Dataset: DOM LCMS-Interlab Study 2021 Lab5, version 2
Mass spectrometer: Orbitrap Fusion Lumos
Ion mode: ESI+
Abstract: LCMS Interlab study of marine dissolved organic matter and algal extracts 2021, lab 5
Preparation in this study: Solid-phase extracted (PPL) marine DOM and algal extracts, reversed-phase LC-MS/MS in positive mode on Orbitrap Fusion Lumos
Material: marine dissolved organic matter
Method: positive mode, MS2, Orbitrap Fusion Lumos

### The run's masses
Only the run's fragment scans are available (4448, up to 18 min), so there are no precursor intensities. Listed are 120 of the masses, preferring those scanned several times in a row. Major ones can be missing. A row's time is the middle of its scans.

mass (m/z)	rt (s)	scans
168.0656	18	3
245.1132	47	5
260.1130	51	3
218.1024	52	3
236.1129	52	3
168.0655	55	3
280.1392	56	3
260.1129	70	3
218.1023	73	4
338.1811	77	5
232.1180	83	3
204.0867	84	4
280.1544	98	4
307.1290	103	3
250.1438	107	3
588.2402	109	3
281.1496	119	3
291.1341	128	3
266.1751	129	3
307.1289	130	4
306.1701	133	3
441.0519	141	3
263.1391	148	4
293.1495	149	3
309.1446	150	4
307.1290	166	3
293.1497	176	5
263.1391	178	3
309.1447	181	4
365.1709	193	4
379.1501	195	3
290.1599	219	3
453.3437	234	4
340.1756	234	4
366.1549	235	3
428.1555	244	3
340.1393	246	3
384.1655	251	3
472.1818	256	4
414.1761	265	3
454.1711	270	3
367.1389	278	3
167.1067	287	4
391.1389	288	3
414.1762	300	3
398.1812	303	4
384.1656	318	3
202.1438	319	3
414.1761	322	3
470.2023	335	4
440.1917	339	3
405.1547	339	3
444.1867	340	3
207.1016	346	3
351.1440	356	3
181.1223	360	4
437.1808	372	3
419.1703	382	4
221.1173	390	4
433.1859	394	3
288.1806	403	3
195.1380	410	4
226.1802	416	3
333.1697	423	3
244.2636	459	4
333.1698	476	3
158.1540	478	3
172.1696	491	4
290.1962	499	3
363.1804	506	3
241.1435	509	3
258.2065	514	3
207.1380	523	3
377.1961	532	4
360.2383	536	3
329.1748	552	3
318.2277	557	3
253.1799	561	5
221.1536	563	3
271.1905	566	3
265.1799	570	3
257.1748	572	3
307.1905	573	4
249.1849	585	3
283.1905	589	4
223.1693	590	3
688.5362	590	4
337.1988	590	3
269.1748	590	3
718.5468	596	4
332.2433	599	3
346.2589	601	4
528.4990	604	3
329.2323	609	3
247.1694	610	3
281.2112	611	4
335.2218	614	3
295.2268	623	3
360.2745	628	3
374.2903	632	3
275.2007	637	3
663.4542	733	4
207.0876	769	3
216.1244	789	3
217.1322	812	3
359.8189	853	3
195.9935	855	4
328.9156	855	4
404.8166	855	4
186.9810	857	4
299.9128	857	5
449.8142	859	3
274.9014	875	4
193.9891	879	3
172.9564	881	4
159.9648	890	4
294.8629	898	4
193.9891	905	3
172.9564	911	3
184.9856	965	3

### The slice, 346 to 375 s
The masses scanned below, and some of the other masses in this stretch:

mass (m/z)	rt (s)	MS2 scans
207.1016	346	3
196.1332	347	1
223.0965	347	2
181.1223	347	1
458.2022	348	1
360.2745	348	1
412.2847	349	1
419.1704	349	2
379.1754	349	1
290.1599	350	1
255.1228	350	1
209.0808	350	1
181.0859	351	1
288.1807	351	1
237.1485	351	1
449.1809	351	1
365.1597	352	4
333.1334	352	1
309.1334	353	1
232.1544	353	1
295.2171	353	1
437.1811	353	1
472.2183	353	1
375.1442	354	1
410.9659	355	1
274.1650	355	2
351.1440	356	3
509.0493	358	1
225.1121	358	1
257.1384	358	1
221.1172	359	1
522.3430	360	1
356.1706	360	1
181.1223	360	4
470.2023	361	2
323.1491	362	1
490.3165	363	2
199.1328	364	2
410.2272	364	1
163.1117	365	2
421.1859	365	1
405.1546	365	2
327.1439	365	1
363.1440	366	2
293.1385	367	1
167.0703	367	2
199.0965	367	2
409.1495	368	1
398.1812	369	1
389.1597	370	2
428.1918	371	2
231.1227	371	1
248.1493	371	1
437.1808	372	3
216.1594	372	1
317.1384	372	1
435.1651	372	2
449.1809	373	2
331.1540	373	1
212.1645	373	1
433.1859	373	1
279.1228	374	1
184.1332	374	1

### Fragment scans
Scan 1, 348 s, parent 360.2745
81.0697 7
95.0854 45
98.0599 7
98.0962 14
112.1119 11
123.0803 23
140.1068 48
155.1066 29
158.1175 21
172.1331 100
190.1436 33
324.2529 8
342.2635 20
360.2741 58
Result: Ion formula C19H38NO5+; adduct and structure open.
Assigned peaks: m/z 81.0697 C6H9+ | m/z 95.0854 C7H11+ | m/z 98.0599 C5H8NO+ | m/z 98.0962 C6H12N+ | m/z 112.1119 C7H14N+ | m/z 123.0803 C8H11O+ | m/z 140.1068 C8H14NO+ | m/z 155.1066 C9H15O2+ | m/z 158.1175 C8H16NO2+ | m/z 172.1331 C9H18NO2+ | m/z 190.1436 C9H20NO3+ | m/z 324.2529 C19H34NO3+ (loss of 2 H2O) | m/z 342.2635 C19H36NO4+ (loss of H2O) | m/z 360.2741 C19H38NO5+ precursor

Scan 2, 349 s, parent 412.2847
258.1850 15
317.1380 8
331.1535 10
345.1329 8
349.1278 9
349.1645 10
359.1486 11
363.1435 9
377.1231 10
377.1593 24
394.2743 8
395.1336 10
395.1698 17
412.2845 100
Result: Tentative composition C26H38NO3+.

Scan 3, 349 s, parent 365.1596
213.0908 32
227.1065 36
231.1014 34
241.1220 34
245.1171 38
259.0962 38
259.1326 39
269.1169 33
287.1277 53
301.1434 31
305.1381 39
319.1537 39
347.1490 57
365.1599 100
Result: Ion formula C19H25O7+; adduct and structure open.
Assigned peaks: m/z 213.0908 C14H13O2+ | m/z 227.1065 C15H15O2+ | m/z 231.1014 C14H15O3+ | m/z 241.1220 C16H17O2+ | m/z 245.1171 C15H17O3+ | m/z 259.0962 C15H15O4+ | m/z 259.1326 C16H19O3+ | m/z 269.1169 C17H17O3+ | m/z 287.1277 C17H19O4+ (loss of C2H6O3) | m/z 301.1434 C18H21O4+ (loss of CH2O2 + H2O) | m/z 305.1381 C17H21O5+ (loss of C2H4O2) | m/z 319.1537 C18H23O5+ (loss of CH2O2) | m/z 347.1490 C19H23O6+ (loss of H2O) | m/z 365.1599 C19H25O7+ precursor

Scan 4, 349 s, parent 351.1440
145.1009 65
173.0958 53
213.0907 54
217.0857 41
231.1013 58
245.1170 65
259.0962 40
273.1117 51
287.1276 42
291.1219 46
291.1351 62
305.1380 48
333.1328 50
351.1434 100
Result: Ion C18H23O7+, likely [M+H]+ of C18H22O7; structure open.
Assigned peaks: m/z 145.1009 C11H13+ | m/z 173.0958 C12H13O+ | m/z 213.0907 C14H13O2+ | m/z 217.0857 C13H13O3+ | m/z 231.1013 C14H15O3+ | m/z 245.1170 C15H17O3+ | m/z 259.0962 C15H15O4+ (loss of C3H8O3) | m/z 273.1117 C16H17O4+ (loss of C2H6O3) | m/z 287.1276 C17H19O4+ (loss of CH2O2 + H2O) | m/z 291.1219 C16H19O5+ (loss of C2H4O2) | m/z 305.1380 C17H21O5+ (loss of CH2O2) | m/z 333.1328 C18H21O6+ (loss of H2O) | m/z 351.1434 C18H23O7+ precursor

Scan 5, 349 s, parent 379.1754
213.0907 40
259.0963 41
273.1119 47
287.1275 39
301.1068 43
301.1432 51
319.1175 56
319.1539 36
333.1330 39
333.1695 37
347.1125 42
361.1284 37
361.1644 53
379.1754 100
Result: Ion C20H27O7+, likely [M+H]+ of C20H26O7; structure open.
Assigned peaks: m/z 213.0907 C14H13O2+ | m/z 259.0963 C15H15O4+ | m/z 273.1119 C16H17O4+ | m/z 287.1275 C17H19O4+ (loss of C3H8O3) | m/z 301.1068 C17H17O5+ | m/z 301.1432 C18H21O4+ (loss of C2H6O3) | m/z 319.1175 C17H19O6+ (loss of C3H8O) | m/z 319.1539 C18H23O5+ (loss of C2H4O2) | m/z 333.1330 C18H21O6+ (loss of C2H6O) | m/z 333.1695 C19H25O5+ (loss of CH2O2) | m/z 361.1644 C20H25O6+ (loss of H2O) | m/z 379.1754 C20H27O7+ precursor

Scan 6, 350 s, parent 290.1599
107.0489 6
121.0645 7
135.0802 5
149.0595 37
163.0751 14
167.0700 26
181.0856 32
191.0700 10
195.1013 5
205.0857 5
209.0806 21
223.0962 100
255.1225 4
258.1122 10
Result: Ion C13H24NO6+, likely [M+NH4]+ of C13H20O6; structure open.
Assigned peaks: m/z 107.0489 C7H7O+ | m/z 121.0645 C8H9O+ | m/z 135.0802 C9H11O+ | m/z 149.0595 C9H9O2+ | m/z 163.0751 C10H11O2+ | m/z 181.0856 C10H13O3+ | m/z 191.0700 C11H11O3+ | m/z 195.1013 C11H15O3+ | m/z 205.0857 C12H13O3+ | m/z 209.0806 C11H13O4+ | m/z 223.0962 C12H15O4+ | m/z 255.1225 C13H19O5+ (loss of H2O + NH3)

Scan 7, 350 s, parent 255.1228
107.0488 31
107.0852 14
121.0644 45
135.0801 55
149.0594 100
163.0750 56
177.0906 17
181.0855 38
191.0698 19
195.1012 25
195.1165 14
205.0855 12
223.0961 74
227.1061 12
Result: Appears at about the same time as scan 6, and the two masses fit one molecule, C13H20O6, as [M+NH4]+ there and [M+H-H2O]+ here. So this ion is probably C13H19O5+.
Assigned peaks: m/z 107.0488 C7H7O+ | m/z 107.0852 C8H11+ | m/z 121.0644 C8H9O+ | m/z 135.0801 C9H11O+ | m/z 149.0594 C9H9O2+ | m/z 163.0750 C10H11O2+ (loss of C3H8O3) | m/z 177.0906 C11H13O2+ (loss of C2H6O3) | m/z 181.0855 C10H13O3+ (loss of C3H6O2) | m/z 191.0698 C11H11O3+ | m/z 195.1012 C11H15O3+ (loss of C2H4O2) | m/z 205.0855 C12H13O3+ | m/z 223.0961 C12H15O4+ (loss of CH4O)

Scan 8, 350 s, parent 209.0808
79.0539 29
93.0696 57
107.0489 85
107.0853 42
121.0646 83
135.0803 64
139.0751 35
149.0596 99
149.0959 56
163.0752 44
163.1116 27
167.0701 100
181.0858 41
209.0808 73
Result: Ion formula C11H13O4+; adduct and structure open.
Assigned peaks: m/z 79.0539 C6H7+ | m/z 93.0696 C7H9+ | m/z 107.0489 C7H7O+ | m/z 107.0853 C8H11+ | m/z 121.0646 C8H9O+ (loss of C3H4O3) | m/z 135.0803 C9H11O+ (loss of C2H2O3) | m/z 139.0751 C8H11O2+ (loss of C3H2O2) | m/z 149.0596 C9H9O2+ (loss of C2H4O2) | m/z 163.0752 C10H11O2+ (loss of CH2O2) | m/z 167.0701 C9H11O3+ (loss of C2H2O) | m/z 181.0858 C10H13O3+ (loss of CO) | m/z 209.0808 C11H13O4+ precursor

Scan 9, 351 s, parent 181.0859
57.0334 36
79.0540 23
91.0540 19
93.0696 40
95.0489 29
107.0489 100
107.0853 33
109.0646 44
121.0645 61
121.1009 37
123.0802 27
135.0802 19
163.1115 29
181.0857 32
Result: Ion formula C10H13O3+; adduct and structure open.
Assigned peaks: m/z 57.0334 C3H5O+ | m/z 79.0540 C6H7+ | m/z 91.0540 C7H7+ (loss of C3H6O3) | m/z 93.0696 C7H9+ (loss of C3H4O3) | m/z 95.0489 C6H7O+ (loss of C4H6O2) | m/z 107.0489 C7H7O+ (loss of C3H6O2) | m/z 107.0853 C8H11+ (loss of C2H2O3) | m/z 109.0646 C7H9O+ (loss of C3H4O2) | m/z 121.0645 C8H9O+ (loss of C2H4O2) | m/z 123.0802 C8H11O+ (loss of C2H2O2) | m/z 135.0802 C9H11O+ (loss of CH2O2) | m/z 181.0857 C10H13O3+ precursor

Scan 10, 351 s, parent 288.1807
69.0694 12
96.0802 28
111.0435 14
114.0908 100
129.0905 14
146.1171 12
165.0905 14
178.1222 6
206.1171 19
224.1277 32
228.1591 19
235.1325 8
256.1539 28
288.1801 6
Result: Ion C14H26NO5+, likely [M+H]+ of C14H25NO5; structure open. Class: Fatty Acyls.
Possible structures for C14H25NO5 [M+H]+ (probability): COC(=O)CCCCCNC(=O)CCCCCC(=O)O (in silico) (10%) | COC(=O)CCCCCNC(=O)CCCCC(=O)OC (in silico) (5%) | not listed (85%)
Assigned peaks: m/z 69.0694 C5H9+ | m/z 96.0802 C6H10N+ | m/z 111.0435 C6H7O2+ | m/z 114.0908 C6H12NO+ | m/z 129.0905 C7H13O2+ | m/z 146.1171 C7H16NO2+ | m/z 178.1222 C11H16NO+ | m/z 206.1171 C12H16NO2+ | m/z 224.1277 C12H18NO3+ | m/z 228.1591 C12H22NO3+ (loss of C2H4O2) | m/z 235.1325 C14H19O3+ (loss of 2 H2O + NH3) | m/z 256.1539 C13H22NO4+ (loss of CH4O) | m/z 288.1801 C14H26NO5+ precursor

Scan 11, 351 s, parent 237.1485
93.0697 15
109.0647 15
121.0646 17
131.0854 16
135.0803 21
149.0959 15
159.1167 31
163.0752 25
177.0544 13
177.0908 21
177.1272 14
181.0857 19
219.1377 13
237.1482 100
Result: Ion formula C14H21O3+; adduct and structure open.
Assigned peaks: m/z 93.0697 C7H9+ | m/z 109.0647 C7H9O+ | m/z 121.0646 C8H9O+ | m/z 131.0854 C10H11+ | m/z 135.0803 C9H11O+ | m/z 149.0959 C10H13O+ (loss of C4H8O2) | m/z 159.1167 C12H15+ (loss of C2H6O3) | m/z 163.0752 C10H11O2+ (loss of C4H10O) | m/z 177.0908 C11H13O2+ (loss of C3H8O) | m/z 177.1272 C12H17O+ (loss of C2H4O2) | m/z 181.0857 C10H13O3+ (loss of C4H8) | m/z 219.1377 C14H19O2+ (loss of H2O) | m/z 237.1482 C14H21O3+ precursor

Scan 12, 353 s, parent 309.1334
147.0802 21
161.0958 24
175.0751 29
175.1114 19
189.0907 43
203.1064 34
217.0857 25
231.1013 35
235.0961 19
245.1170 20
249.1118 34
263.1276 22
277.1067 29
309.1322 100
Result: Ion C16H21O6+, likely [M+H]+ of C16H20O6; structure open.
Assigned peaks: m/z 147.0802 C10H11O+ | m/z 161.0958 C11H13O+ | m/z 175.0751 C11H11O2+ | m/z 175.1114 C12H15O+ | m/z 189.0907 C12H13O2+ | m/z 203.1064 C13H15O2+ | m/z 217.0857 C13H13O3+ (loss of C3H8O3) | m/z 231.1013 C14H15O3+ (loss of C2H6O3) | m/z 235.0961 C13H15O4+ (loss of C3H6O2) | m/z 245.1170 C15H17O3+ (loss of CH2O2 + H2O) | m/z 249.1118 C14H17O4+ (loss of C2H4O2) | m/z 263.1276 C15H19O4+ (loss of CH2O2) | m/z 277.1067 C15H17O5+ (loss of CH4O) | m/z 309.1322 C16H21O6+ precursor

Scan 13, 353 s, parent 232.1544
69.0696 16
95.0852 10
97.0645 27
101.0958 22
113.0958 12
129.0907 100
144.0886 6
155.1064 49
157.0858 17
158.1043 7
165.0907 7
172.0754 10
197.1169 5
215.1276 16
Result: Ion formula C11H22NO4+; adduct and structure open.
Assigned peaks: m/z 69.0696 C5H9+ | m/z 95.0852 C7H11+ | m/z 97.0645 C6H9O+ | m/z 101.0958 C6H13O+ | m/z 113.0958 C7H13O+ | m/z 129.0907 C7H13O2+ | m/z 155.1064 C9H15O2+ (loss of C2H7NO2) | m/z 157.0858 C8H13O3+ (loss of C3H9NO) | m/z 165.0907 C10H13O2+ | m/z 197.1169 C11H17O3+ (loss of H2O + NH3) | m/z 215.1276 C11H19O4+ (loss of NH3)

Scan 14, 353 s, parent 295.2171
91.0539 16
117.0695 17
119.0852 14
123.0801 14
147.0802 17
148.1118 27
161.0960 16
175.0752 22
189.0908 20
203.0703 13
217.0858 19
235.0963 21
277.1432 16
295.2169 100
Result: Ion formula C20H27N2+; adduct and structure open. This scan alone may not settle the call.

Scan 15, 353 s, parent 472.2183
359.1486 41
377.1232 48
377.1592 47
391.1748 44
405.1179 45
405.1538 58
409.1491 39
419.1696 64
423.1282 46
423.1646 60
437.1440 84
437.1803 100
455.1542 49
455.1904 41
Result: Tentative composition C22H34NO10+.
Assigned peaks: m/z 359.1486 C20H23O6+ | m/z 377.1232 C19H21O8+ | m/z 377.1592 C20H25O7+ | m/z 391.1748 C21H27O7+ | m/z 405.1538 C21H25O8+ | m/z 409.1491 C20H25O9+ | m/z 419.1696 C22H27O8+ (loss of 2 H2O + NH3) | m/z 423.1646 C21H27O9+ | m/z 437.1803 C22H29O9+ (loss of H2O + NH3) | m/z 455.1904 C22H31O10+ (loss of NH3)

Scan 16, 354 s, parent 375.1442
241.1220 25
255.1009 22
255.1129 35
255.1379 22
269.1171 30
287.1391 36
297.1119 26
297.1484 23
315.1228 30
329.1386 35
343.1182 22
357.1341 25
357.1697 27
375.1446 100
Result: Ion formula C20H23O7+; adduct and structure open.
Assigned peaks: m/z 241.1220 C16H17O2+ | m/z 255.1009 C16H15O3+ | m/z 255.1379 C17H19O2+ | m/z 269.1171 C17H17O3+ | m/z 297.1119 C18H17O4+ (loss of C2H6O3) | m/z 297.1484 C19H21O3+ (loss of CH2O4) | m/z 315.1228 C18H19O5+ (loss of C2H4O2) | m/z 329.1386 C19H21O5+ (loss of CH2O2) | m/z 375.1446 C20H23O7+ precursor

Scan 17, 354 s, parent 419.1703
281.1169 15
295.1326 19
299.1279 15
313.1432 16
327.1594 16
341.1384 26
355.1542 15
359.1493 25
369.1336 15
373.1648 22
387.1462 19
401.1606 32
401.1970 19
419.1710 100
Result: Ion C22H27O8+, likely [M+H]+ of C22H26O8; structure open.
Assigned peaks: m/z 281.1169 C18H17O3+ | m/z 295.1326 C19H19O3+ | m/z 299.1279 C18H19O4+ | m/z 313.1432 C19H21O4+ | m/z 327.1594 C20H23O4+ (loss of C2H4O4) | m/z 341.1384 C20H21O5+ (loss of C2H6O3) | m/z 355.1542 C21H23O5+ (loss of CH2O2 + H2O) | m/z 359.1493 C20H23O6+ (loss of C2H4O2) | m/z 369.1336 C21H21O6+ | m/z 373.1648 C21H25O6+ (loss of CH2O2) | m/z 419.1710 C22H27O8+ precursor

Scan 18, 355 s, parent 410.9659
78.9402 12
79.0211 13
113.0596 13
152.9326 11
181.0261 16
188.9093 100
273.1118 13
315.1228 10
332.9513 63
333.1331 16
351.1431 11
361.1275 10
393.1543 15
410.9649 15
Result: Likely inorganic or metal-containing ion. This scan alone may not settle the call.

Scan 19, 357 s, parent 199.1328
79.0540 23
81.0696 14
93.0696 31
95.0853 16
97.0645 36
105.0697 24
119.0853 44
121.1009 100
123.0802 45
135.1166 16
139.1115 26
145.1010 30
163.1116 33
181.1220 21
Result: Ion C11H19O3+, likely [M+H]+ of C11H18O3; structure open.
Assigned peaks: m/z 79.0540 C6H7+ | m/z 81.0696 C6H9+ | m/z 93.0696 C7H9+ | m/z 95.0853 C7H11+ | m/z 97.0645 C6H9O+ | m/z 105.0697 C8H9+ | m/z 119.0853 C9H11+ | m/z 121.1009 C9H13+ (loss of C2H6O3) | m/z 123.0802 C8H11O+ (loss of C3H8O2) | m/z 135.1166 C10H15+ (loss of CH2O2 + H2O) | m/z 139.1115 C9H15O+ (loss of C2H4O2) | m/z 145.1010 C11H13+ (loss of 3 H2O) | m/z 163.1116 C11H15O+ (loss of 2 H2O) | m/z 181.1220 C11H17O2+ (loss of H2O)

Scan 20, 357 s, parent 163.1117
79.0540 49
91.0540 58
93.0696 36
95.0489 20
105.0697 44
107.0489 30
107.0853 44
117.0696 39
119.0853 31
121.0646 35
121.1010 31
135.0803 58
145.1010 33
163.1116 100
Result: Comes out with scan 19, and the two masses fit one molecule, C11H18O3, as [M+H]+ there and [M+H-2H2O]+ here. The ion is then C11H15O+.
Assigned peaks: m/z 79.0540 C6H7+ (loss of C5H8O) | m/z 91.0540 C7H7+ (loss of C4H8O) | m/z 93.0696 C7H9+ (loss of C4H6O) | m/z 95.0489 C6H7O+ (loss of C5H8) | m/z 105.0697 C8H9+ (loss of C3H6O) | m/z 107.0489 C7H7O+ (loss of C4H8) | m/z 107.0853 C8H11+ (loss of C3H4O) | m/z 117.0696 C9H9+ (loss of C2H6O) | m/z 119.0853 C9H11+ (loss of C2H4O) | m/z 121.0646 C8H9O+ (loss of C3H6) | m/z 121.1010 C9H13+ (loss of C2H2O) | m/z 135.0803 C9H11O+ (loss of C2H4) | m/z 145.1010 C11H13+ (loss of H2O) | m/z 163.1116 C11H15O+ precursor

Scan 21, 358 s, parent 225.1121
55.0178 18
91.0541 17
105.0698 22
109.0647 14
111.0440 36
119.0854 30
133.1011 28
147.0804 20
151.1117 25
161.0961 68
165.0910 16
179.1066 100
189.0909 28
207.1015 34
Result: Ion formula C12H17O4+; adduct and structure open.
Assigned peaks: m/z 55.0178 C3H3O+ | m/z 91.0541 C7H7+ | m/z 105.0698 C8H9+ | m/z 109.0647 C7H9O+ | m/z 111.0440 C6H7O2+ | m/z 119.0854 C9H11+ | m/z 133.1011 C10H13+ (loss of C2H4O4) | m/z 147.0804 C10H11O+ (loss of C2H6O3) | m/z 151.1117 C10H15O+ (loss of C2H2O3) | m/z 161.0961 C11H13O+ (loss of CH2O2 + H2O) | m/z 165.0910 C10H13O2+ (loss of C2H4O2) | m/z 179.1066 C11H15O2+ (loss of CH2O2) | m/z 189.0909 C12H13O2+ (loss of 2 H2O) | m/z 207.1015 C12H15O3+ (loss of H2O)

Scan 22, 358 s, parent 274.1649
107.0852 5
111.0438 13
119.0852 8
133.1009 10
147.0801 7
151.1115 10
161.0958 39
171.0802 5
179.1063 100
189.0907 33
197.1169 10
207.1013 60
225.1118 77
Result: Ion formula C13H24NO5+; adduct and structure open.
Assigned peaks: m/z 107.0852 C8H11+ | m/z 111.0438 C6H7O2+ | m/z 119.0852 C9H11+ | m/z 133.1009 C10H13+ | m/z 147.0801 C10H11O+ | m/z 151.1115 C10H15O+ | m/z 161.0958 C11H13O+ | m/z 171.0802 C12H11O+ | m/z 179.1063 C11H15O2+ | m/z 189.0907 C12H13O2+ | m/z 197.1169 C11H17O3+ (loss of C2H7NO2) | m/z 207.1013 C12H15O3+ | m/z 225.1118 C12H17O4+

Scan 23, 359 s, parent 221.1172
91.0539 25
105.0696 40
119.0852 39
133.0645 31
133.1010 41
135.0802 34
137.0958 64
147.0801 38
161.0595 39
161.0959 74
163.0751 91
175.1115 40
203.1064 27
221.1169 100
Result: Ion formula C13H17O3+; adduct and structure open.
Possible structures for C13H16O3 [M+H]+ (probability): CC(=O)C=CC12OC1(C)C=CC(=O)C2(C)C (34%) | not listed (66%)
Assigned peaks: m/z 91.0539 C7H7+ | m/z 105.0696 C8H9+ | m/z 119.0852 C9H11+ | m/z 133.0645 C9H9O+ (loss of C4H8O2) | m/z 133.1010 C10H13+ (loss of C3H4O3) | m/z 135.0802 C9H11O+ (loss of C4H6O2) | m/z 137.0958 C9H13O+ (loss of C4H4O2) | m/z 147.0801 C10H11O+ (loss of C3H6O2) | m/z 161.0595 C10H9O2+ (loss of C3H8O) | m/z 161.0959 C11H13O+ (loss of C2H4O2) | m/z 163.0751 C10H11O2+ (loss of C3H6O) | m/z 175.1115 C12H15O+ (loss of CH2O2) | m/z 203.1064 C13H15O2+ (loss of H2O) | m/z 221.1169 C13H17O3+ precursor

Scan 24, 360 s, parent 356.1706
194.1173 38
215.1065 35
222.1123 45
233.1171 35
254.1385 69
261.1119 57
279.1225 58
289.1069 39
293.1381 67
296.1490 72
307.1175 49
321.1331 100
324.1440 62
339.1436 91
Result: Ion formula C17H26NO7+; adduct and structure open.
Assigned peaks: m/z 194.1173 C11H16NO2+ | m/z 215.1065 C14H15O2+ | m/z 222.1123 C12H16NO3+ | m/z 233.1171 C14H17O3+ | m/z 254.1385 C13H20NO4+ | m/z 261.1119 C15H17O4+ | m/z 279.1225 C15H19O5+ (loss of C2H7NO2) | m/z 289.1069 C16H17O5+ | m/z 293.1381 C16H21O5+ (loss of CH5NO2) | m/z 296.1490 C15H22NO5+ (loss of C2H4O2) | m/z 307.1175 C16H19O6+ | m/z 321.1331 C17H21O6+ (loss of H2O + NH3) | m/z 324.1440 C16H22NO6+ (loss of CH4O) | m/z 339.1436 C17H23O7+ (loss of NH3)

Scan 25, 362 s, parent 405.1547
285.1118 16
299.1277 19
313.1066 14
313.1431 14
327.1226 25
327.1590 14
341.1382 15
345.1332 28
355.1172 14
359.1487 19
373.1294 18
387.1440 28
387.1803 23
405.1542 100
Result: Ion formula C21H25O8+; adduct and structure open.
Assigned peaks: m/z 285.1118 C17H17O4+ | m/z 299.1277 C18H19O4+ | m/z 313.1066 C18H17O5+ (loss of C3H8O3) | m/z 313.1431 C19H21O4+ (loss of C2H4O4) | m/z 327.1226 C19H19O5+ (loss of C2H6O3) | m/z 327.1590 C20H23O4+ (loss of CH2O4) | m/z 341.1382 C20H21O5+ (loss of CH2O2 + H2O) | m/z 345.1332 C19H21O6+ (loss of C2H4O2) | m/z 355.1172 C20H19O6+ | m/z 359.1487 C20H23O6+ (loss of CH2O2) | m/z 387.1440 C21H23O7+ (loss of H2O) | m/z 405.1542 C21H25O8+ precursor

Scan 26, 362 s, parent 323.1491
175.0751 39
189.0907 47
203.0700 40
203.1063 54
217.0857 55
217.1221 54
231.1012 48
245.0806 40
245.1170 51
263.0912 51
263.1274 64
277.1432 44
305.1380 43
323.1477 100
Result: Ion C17H23O6+, likely [M+H]+ of C17H22O6; structure open.
Assigned peaks: m/z 175.0751 C11H11O2+ | m/z 189.0907 C12H13O2+ | m/z 203.0700 C12H11O3+ | m/z 203.1063 C13H15O2+ | m/z 217.0857 C13H13O3+ | m/z 217.1221 C14H17O2+ | m/z 231.1012 C14H15O3+ (loss of C3H8O3) | m/z 245.0806 C14H13O4+ | m/z 245.1170 C15H17O3+ (loss of C2H6O3) | m/z 263.0912 C14H15O5+ (loss of C3H8O) | m/z 263.1274 C15H19O4+ (loss of C2H4O2) | m/z 277.1432 C16H21O4+ (loss of CH2O2) | m/z 305.1380 C17H21O5+ (loss of H2O) | m/z 323.1477 C17H23O6+ precursor

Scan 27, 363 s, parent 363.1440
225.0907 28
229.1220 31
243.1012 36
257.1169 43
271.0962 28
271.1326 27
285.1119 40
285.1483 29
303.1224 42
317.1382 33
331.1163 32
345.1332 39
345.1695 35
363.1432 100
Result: Ion formula C19H23O7+; adduct and structure open.
Assigned peaks: m/z 225.0907 C15H13O2+ | m/z 229.1220 C15H17O2+ | m/z 243.1012 C15H15O3+ | m/z 257.1169 C16H17O3+ | m/z 271.0962 C16H15O4+ (loss of C3H8O3) | m/z 271.1326 C17H19O3+ (loss of C2H4O4) | m/z 285.1119 C17H17O4+ (loss of C2H6O3) | m/z 285.1483 C18H21O3+ (loss of CH2O4) | m/z 303.1224 C17H19O5+ (loss of C2H4O2) | m/z 317.1382 C18H21O5+ (loss of CH2O2) | m/z 331.1163 C18H19O6+ (loss of CH4O) | m/z 345.1332 C19H21O6+ (loss of H2O) | m/z 363.1432 C19H23O7+ precursor

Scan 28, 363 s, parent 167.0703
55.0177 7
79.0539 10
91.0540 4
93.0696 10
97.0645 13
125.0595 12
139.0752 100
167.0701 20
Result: Ion formula C9H11O3+; adduct and structure open.
Assigned peaks: m/z 55.0177 C3H3O+ | m/z 79.0539 C6H7+ (loss of C3H4O3) | m/z 91.0540 C7H7+ (loss of C2H4O3) | m/z 93.0696 C7H9+ (loss of C2H2O3) | m/z 97.0645 C6H9O+ (loss of C3H2O2) | m/z 125.0595 C7H9O2+ (loss of C2H2O) | m/z 139.0752 C8H11O2+ (loss of CO) | m/z 167.0701 C9H11O3+ precursor

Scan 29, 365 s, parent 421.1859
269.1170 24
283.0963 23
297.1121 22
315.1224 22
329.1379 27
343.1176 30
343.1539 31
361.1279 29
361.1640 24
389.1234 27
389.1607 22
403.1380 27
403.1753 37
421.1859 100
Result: Ion formula C22H29O8+; adduct and structure open.
Assigned peaks: m/z 269.1170 C17H17O3+ | m/z 315.1224 C18H19O5+ | m/z 329.1379 C19H21O5+ (loss of C3H8O3) | m/z 343.1176 C19H19O6+ | m/z 343.1539 C20H23O5+ (loss of C2H6O3) | m/z 361.1279 C19H21O7+ (loss of C3H8O) | m/z 361.1640 C20H25O6+ (loss of C2H4O2) | m/z 403.1753 C22H27O7+ (loss of H2O) | m/z 421.1859 C22H29O8+ precursor

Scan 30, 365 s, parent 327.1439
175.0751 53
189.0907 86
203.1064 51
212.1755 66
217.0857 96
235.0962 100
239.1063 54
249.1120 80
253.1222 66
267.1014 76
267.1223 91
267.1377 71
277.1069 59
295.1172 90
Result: Ion C16H23O7+, likely [M+H]+ of C16H22O7; structure open.
Assigned peaks: m/z 175.0751 C11H11O2+ | m/z 189.0907 C12H13O2+ | m/z 203.1064 C13H15O2+ | m/z 217.0857 C13H13O3+ | m/z 235.0962 C13H15O4+ (loss of C3H8O3) | m/z 249.1120 C14H17O4+ (loss of C2H6O3) | m/z 267.1223 C14H19O5+ (loss of C2H4O2) | m/z 277.1069 C15H17O5+ | m/z 295.1172 C15H19O6+ (loss of CH4O)

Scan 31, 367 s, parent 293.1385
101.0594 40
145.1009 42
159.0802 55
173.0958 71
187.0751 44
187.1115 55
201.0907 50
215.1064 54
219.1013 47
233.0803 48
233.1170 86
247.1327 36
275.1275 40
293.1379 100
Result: Ion formula C16H21O5+; adduct and structure open.
Assigned peaks: m/z 101.0594 C5H9O2+ | m/z 145.1009 C11H13+ | m/z 159.0802 C11H11O+ | m/z 173.0958 C12H13O+ | m/z 187.0751 C12H11O2+ | m/z 187.1115 C13H15O+ | m/z 201.0907 C13H13O2+ (loss of C3H8O3) | m/z 215.1064 C14H15O2+ (loss of C2H6O3) | m/z 219.1013 C13H15O3+ (loss of C3H6O2) | m/z 233.0803 C13H13O4+ (loss of C3H8O) | m/z 233.1170 C14H17O3+ (loss of C2H4O2) | m/z 247.1327 C15H19O3+ (loss of CH2O2) | m/z 275.1275 C16H19O4+ (loss of H2O) | m/z 293.1379 C16H21O5+ precursor

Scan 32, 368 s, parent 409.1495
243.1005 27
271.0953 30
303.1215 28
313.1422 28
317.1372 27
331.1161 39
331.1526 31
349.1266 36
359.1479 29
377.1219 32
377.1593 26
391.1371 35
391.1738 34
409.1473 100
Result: Ion C20H25O9+, likely [M+H]+ of C20H24O9; structure open.
Assigned peaks: m/z 243.1005 C15H15O3+ | m/z 271.0953 C16H15O4+ | m/z 303.1215 C17H19O5+ | m/z 313.1422 C19H21O4+ (loss of CH4O5) | m/z 317.1372 C18H21O5+ (loss of C2H4O4) | m/z 331.1526 C19H23O5+ (loss of CH2O4) | m/z 349.1266 C18H21O7+ (loss of C2H4O2) | m/z 377.1219 C19H21O8+ (loss of CH4O) | m/z 391.1371 C20H23O8+ (loss of H2O) | m/z 409.1473 C20H25O9+ precursor

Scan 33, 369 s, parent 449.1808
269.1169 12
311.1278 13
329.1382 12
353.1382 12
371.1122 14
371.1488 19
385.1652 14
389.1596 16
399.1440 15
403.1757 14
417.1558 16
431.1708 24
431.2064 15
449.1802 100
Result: Ion formula C23H29O9+; adduct and structure open.
Assigned peaks: m/z 269.1169 C17H17O3+ | m/z 311.1278 C19H19O4+ | m/z 329.1382 C19H21O5+ | m/z 353.1382 C21H21O5+ | m/z 371.1122 C20H19O7+ | m/z 371.1488 C21H23O6+ (loss of C2H6O3) | m/z 389.1596 C21H25O7+ (loss of C2H4O2) | m/z 399.1440 C22H23O7+ | m/z 403.1757 C22H27O7+ (loss of CH2O2) | m/z 449.1802 C23H29O9+ precursor

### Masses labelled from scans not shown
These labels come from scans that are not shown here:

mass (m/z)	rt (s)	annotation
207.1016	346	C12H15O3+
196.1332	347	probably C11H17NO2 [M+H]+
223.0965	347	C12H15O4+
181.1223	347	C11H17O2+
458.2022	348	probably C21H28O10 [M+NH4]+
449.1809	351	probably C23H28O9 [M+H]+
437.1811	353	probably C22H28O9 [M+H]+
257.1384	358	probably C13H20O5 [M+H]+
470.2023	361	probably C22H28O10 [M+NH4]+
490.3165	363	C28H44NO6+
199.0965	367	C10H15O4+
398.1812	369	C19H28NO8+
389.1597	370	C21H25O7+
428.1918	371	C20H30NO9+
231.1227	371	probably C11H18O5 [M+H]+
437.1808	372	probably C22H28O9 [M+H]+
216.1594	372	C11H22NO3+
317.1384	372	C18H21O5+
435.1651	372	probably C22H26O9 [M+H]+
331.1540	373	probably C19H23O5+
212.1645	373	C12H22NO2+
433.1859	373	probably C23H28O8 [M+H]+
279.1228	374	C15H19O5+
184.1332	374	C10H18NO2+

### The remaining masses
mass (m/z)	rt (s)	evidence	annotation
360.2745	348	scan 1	C19H38NO5+
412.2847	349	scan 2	tentatively C26H38NO3+
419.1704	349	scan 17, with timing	probably [M+H-H2O]+ of the molecule that gives 437.1811 (C22H28O9)
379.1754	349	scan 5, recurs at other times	probably C20H26O7 [M+H]+ (perhaps background, or a peak's tail)
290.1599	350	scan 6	probably C13H20O6 [M+NH4]+
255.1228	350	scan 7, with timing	probably [M+H-H2O]+ of the molecule that gives 290.1599 (C13H20O6)
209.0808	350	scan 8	C11H13O4+
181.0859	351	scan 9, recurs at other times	C10H13O3+ (perhaps background, or a peak's tail)
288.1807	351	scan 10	probably C14H25NO5 [M+H]+
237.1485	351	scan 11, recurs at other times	C14H21O3+ (perhaps background, or a peak's tail)
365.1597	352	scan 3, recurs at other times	C19H25O7+ (perhaps background, or a peak's tail)
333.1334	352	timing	probably [M+H-H2O]+ of the molecule that gives 351.1440 (C18H22O7)
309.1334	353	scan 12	probably C16H20O6 [M+H]+
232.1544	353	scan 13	C11H22NO4+
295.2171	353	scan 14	probably C20H27N2+
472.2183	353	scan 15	tentatively C22H34NO10+
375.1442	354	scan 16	C20H23O7+
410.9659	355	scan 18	probably an inorganic or metal-containing ion
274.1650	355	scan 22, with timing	probably [M+NH4]+ of the molecule that gives 257.1384 (C13H20O5)
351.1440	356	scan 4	probably C18H22O7 [M+H]+
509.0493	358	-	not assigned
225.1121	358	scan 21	C12H17O4+
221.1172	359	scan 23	C13H17O3+
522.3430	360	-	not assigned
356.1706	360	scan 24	C17H26NO7+
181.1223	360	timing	probably [M+H-H2O]+ of the molecule that gives 199.1328 (C11H18O3)
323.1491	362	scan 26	probably C17H22O6 [M+H]+
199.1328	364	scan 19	probably C11H18O3 [M+H]+
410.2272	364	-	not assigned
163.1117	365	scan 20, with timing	probably [M+H-2H2O]+ of the molecule that gives 199.1328 (C11H18O3)
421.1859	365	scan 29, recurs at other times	C22H29O8+ (perhaps background, or a peak's tail)
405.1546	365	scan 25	C21H25O8+
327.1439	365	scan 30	probably C16H22O7 [M+H]+
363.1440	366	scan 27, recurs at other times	C19H23O7+ (perhaps background, or a peak's tail)
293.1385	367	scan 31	C16H21O5+
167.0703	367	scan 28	C9H11O3+
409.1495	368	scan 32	probably C20H24O9 [M+H]+
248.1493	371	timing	probably [M+NH4]+ of the molecule that gives 231.1227 (C11H18O5)
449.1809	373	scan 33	C23H29O9+

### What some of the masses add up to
- At 350 s, 2 masses probably come from one molecule, C13H20O6: 290.1599 [M+NH4]+ and 255.1228 [M+H-H2O]+.
- At 353 s, 2 masses probably come from one molecule, C22H28O9: 437.1811 [M+H]+ and 419.1704 [M+H-H2O]+.
- At 356 s, 2 masses probably come from one molecule, C18H22O7: 351.1440 [M+H]+ and 333.1334 [M+H-H2O]+.
- At 358 s, 2 masses probably come from one molecule, C13H20O5: 257.1384 [M+H]+ and 274.1650 [M+NH4]+.
- At 364 s, 3 masses probably come from one molecule, C11H18O3: 199.1328 [M+H]+, 181.1223 [M+H-H2O]+ and 163.1117 [M+H-2H2O]+.
- At 371 s, 2 masses probably come from one molecule, C11H18O5: 231.1227 [M+H]+ and 248.1493 [M+NH4]+.